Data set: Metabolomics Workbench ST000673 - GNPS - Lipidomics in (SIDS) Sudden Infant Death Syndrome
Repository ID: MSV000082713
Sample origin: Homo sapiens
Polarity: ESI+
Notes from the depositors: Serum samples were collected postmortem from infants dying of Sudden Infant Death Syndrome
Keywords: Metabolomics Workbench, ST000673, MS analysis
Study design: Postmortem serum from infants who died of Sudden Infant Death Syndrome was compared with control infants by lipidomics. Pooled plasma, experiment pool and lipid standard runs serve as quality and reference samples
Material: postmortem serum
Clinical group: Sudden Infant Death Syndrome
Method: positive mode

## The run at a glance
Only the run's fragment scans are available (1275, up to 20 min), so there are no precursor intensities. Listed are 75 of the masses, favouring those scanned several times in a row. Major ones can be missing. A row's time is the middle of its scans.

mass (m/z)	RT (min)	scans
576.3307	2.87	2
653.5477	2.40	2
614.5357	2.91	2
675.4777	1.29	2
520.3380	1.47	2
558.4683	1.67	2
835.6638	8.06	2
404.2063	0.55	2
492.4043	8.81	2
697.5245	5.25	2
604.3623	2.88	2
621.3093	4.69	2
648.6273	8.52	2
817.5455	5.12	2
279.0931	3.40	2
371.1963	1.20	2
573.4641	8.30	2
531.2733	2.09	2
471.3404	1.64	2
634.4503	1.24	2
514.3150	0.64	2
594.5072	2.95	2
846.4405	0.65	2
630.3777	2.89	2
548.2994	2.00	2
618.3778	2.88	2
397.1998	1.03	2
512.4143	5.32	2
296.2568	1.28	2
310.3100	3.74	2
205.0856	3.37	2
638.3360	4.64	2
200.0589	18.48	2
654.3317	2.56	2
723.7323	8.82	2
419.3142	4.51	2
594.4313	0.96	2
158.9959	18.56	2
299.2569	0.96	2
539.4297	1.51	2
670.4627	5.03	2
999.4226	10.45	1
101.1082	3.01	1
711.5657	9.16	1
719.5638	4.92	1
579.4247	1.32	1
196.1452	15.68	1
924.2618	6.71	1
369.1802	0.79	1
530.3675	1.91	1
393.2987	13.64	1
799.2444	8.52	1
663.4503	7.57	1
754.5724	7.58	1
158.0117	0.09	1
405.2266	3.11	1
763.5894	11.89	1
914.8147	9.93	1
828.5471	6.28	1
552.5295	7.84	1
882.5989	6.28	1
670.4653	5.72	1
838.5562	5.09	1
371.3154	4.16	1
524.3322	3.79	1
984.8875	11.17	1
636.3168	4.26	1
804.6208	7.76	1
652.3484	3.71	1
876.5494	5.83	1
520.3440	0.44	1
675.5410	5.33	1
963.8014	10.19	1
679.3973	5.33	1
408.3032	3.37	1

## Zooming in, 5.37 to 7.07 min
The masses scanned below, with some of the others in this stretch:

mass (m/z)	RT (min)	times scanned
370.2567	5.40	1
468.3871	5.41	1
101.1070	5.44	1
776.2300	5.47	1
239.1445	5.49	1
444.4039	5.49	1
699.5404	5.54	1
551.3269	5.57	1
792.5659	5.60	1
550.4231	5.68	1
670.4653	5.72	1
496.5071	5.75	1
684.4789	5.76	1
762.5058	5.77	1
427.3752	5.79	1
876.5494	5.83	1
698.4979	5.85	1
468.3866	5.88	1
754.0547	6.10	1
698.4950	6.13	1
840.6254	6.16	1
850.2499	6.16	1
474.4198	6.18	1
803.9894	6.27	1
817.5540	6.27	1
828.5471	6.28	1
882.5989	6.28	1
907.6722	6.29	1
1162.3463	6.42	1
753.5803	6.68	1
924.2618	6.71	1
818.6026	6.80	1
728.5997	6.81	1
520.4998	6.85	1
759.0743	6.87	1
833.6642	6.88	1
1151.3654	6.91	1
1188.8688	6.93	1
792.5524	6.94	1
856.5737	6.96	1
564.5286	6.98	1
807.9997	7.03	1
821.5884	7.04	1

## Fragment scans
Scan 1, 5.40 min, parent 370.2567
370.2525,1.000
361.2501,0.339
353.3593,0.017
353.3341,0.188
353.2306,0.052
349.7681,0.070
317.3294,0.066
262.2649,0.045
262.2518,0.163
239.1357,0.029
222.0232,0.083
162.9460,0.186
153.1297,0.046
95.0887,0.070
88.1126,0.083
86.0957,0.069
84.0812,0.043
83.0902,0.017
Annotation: Mass differences fit NH3 to 353.2306. Fragments with one fitting formula: 88.1126 C5H14N+, 86.0957 C5H12N+, 84.0812 C5H10N+.

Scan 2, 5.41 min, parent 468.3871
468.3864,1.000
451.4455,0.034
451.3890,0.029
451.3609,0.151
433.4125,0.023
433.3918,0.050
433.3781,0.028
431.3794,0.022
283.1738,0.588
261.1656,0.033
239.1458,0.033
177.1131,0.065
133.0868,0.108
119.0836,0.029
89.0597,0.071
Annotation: Tentatively Hexaethylene glycol monododecyl ether, CCCCCCCCCCCCOCCOCCOCCOCCOCCOCCO or a related isomer (C24H50O7, [M+NH4]+). (p = 0.51). Likely class: Organooxygen compounds.
Structure candidates for C24H50O7 [M+NH4]+, most likely first: 27% Hexaethylene glycol monododecyl ether, CCCCCCCCCCCCOCCOCCOCCOCCOCCOCCO; 4% CCCCCCCCCCC(C)OCCOCCOCCOCCOCCOCCO (in silico); 3% CCCCCCCC(CCCC)OCCOCCOCCOCCOCCOCCO; 66% not listed
Peak assignments: 468.3864: C24H54NO7+ precursor; 451.3609: C24H51O7+ (NH3 lost); 283.1738: C12H27O7+ (C12H27N lost)

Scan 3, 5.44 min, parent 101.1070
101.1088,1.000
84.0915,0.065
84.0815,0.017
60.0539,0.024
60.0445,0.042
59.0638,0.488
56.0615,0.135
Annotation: Best ion formula, uncertain: C5H13N2+. The call may need more than this one scan.

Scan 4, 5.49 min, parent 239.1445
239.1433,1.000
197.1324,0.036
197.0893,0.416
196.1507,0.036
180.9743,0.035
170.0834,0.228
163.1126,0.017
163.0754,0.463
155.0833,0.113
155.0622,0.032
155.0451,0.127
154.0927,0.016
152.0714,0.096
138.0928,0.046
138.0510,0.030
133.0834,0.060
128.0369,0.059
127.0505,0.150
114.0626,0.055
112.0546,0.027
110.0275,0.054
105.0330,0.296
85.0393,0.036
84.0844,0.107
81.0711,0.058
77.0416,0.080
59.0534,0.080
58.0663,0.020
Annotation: Not annotated.

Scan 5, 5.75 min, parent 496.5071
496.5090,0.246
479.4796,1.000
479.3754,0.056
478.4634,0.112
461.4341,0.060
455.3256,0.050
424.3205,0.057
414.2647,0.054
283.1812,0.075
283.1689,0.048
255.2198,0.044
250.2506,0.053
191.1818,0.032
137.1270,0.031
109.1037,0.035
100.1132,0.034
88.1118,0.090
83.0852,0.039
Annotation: Best ion formula, uncertain: C32H66NO2+. (p = 0.80).
Peak assignments: 496.5090: C32H66NO2+ precursor; 479.4796: C32H63O2+ (NH3 lost); 88.1118: C5H14N+

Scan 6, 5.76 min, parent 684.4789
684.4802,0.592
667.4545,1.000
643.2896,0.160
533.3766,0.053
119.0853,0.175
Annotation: Mass differences fit NH3 to 667.4545. Fragments with one fitting formula: 119.0853 C9H11+.

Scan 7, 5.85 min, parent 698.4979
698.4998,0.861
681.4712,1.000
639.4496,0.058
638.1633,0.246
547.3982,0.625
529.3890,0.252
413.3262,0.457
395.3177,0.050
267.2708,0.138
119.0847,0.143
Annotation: Best ion formula, uncertain: C42H68NO7+. (p = 0.64).
Structure candidates for C42H64O7 [M+NH4]+, most likely first: 23% CCCCCCCCCCCCCCCCCC(=O)OCC(O)C1OC(c2ccc(C)c(C)c2)OC2COC(c3ccc(C)c(C)c3)OC21; 77% not listed
Peak assignments: 698.4998: C42H68NO7+ precursor; 681.4712: C42H65O7+ (NH3 lost); 547.3982: C33H55O6+ (C9H13NO lost); 529.3890: C33H53O5+ (C9H15NO2 lost); 413.3262: C24H45O5+; 119.0847: C9H11+

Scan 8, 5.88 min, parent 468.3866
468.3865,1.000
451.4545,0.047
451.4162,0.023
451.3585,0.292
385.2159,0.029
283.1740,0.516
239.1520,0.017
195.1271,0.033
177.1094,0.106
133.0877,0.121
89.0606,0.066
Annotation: Best ion formula, uncertain: C24H54NO7+. The call may need more than this one scan. (p = 0.61).
Peak assignments: 468.3865: C24H54NO7+ precursor; 283.1740: C12H27O7+ (C12H27N lost)

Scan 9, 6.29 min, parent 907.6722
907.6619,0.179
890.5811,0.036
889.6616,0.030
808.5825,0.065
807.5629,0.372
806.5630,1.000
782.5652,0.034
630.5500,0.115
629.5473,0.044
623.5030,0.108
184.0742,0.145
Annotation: A weak lead: Hex2Cer 36:1;O2, C48H91NO13, [M+NH4]+. (p = 0.59).
Peak assignments: 808.5825: C42H82NO13+ (C6H13N lost); 807.5629: C41H79N2O13+ (C7H16 lost); 806.5630: C42H80NO13+ (C6H15N lost); 629.5473: C36H73N2O6+

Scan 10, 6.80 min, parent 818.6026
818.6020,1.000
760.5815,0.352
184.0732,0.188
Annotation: Ion C48H85NO7P+, likely [M+H]+ of C48H84NO7P; structure open. (p = 0.82).
Peak assignments: 818.6020: C48H85NO7P+ precursor; 760.5815: C46H81O6P+•; 184.0732: C5H15NO4P+

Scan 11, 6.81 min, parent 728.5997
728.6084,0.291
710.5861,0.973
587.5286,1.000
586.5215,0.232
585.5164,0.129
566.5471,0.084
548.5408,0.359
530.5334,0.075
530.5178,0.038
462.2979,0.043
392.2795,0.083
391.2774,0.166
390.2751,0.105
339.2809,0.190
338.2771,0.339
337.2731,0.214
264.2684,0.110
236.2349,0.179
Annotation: Ion C42H82NO8+, likely [M+H]+ of C42H81NO8; structure open.

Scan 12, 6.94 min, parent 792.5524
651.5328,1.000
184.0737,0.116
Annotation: The ion is C45H79NO8P+.

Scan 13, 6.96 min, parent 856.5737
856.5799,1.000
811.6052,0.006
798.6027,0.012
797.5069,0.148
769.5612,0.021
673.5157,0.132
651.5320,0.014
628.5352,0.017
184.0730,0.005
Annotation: A weak lead: PC 40:6, C48H84NO8P, [M+Na]+. (p = 0.62).
Peak assignments: 856.5799: C48H84NNaO8P+ precursor; 797.5069: C45H75NaO8P+ (C3H9N lost)

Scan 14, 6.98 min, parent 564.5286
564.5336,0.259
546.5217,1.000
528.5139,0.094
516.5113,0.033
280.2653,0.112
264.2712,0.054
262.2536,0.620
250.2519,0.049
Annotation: A weak lead: Cer 36:2;O2, C36H69NO3, [M+H]+. (p = 0.58).
Peak assignments: 564.5336: C36H70NO3+ precursor; 546.5217: C36H68NO2+ (H2O lost); 528.5139: C36H66NO+ (2 H2O lost); 280.2653: C18H34NO+; 262.2536: C18H32N+; 250.2519: C17H32N+

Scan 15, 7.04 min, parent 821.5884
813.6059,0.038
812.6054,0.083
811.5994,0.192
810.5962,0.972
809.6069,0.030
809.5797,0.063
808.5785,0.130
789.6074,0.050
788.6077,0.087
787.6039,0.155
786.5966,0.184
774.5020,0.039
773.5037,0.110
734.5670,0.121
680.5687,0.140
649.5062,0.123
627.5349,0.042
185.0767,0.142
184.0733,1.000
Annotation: Mass differences fit H2S to 787.6039, C2H8NO4P to 680.5687.

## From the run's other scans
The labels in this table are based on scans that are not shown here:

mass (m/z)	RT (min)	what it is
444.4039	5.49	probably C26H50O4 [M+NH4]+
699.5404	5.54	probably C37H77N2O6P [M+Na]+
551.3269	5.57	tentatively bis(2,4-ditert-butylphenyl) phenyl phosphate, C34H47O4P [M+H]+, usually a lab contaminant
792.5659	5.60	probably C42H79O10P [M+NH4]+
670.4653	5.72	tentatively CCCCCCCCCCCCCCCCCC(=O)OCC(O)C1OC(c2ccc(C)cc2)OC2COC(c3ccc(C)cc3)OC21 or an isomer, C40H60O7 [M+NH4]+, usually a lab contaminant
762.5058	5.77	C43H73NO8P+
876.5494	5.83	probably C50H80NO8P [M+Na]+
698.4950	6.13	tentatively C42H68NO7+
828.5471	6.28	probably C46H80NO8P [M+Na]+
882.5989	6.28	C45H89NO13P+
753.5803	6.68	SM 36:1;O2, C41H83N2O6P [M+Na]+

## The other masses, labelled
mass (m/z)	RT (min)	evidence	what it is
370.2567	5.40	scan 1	unlabelled
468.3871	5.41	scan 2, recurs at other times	tentatively Hexaethylene glycol monododecyl ether or an isomer, C24H50O7 [M+NH4]+, usually a lab contaminant (perhaps background, or a peak's tail)
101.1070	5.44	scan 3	tentatively C5H13N2+
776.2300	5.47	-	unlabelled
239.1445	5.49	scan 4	unlabelled
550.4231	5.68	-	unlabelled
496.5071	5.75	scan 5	tentatively C32H66NO2+
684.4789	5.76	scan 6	unlabelled
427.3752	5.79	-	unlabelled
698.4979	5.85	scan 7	tentatively C42H68NO7+
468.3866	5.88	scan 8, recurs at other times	tentatively C24H54NO7+ (perhaps background, or a peak's tail)
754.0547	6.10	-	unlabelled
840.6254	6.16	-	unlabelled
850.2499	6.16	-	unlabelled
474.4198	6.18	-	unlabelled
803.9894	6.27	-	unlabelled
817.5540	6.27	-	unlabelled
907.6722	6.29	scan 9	tentatively Hex2Cer 36:1;O2, C48H91NO13 [M+NH4]+
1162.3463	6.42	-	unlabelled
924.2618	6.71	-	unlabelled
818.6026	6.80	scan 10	probably C48H84NO7P [M+H]+
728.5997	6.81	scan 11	probably C42H81NO8 [M+H]+
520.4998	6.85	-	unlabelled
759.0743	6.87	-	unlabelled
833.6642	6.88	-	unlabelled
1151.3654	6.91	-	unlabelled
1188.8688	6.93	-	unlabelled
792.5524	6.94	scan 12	probably C45H79NO8P+
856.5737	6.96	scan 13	tentatively PC 40:6, C48H84NO8P [M+Na]+
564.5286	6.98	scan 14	tentatively Cer 36:2;O2, C36H69NO3 [M+H]+
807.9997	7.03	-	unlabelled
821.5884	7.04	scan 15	unlabelled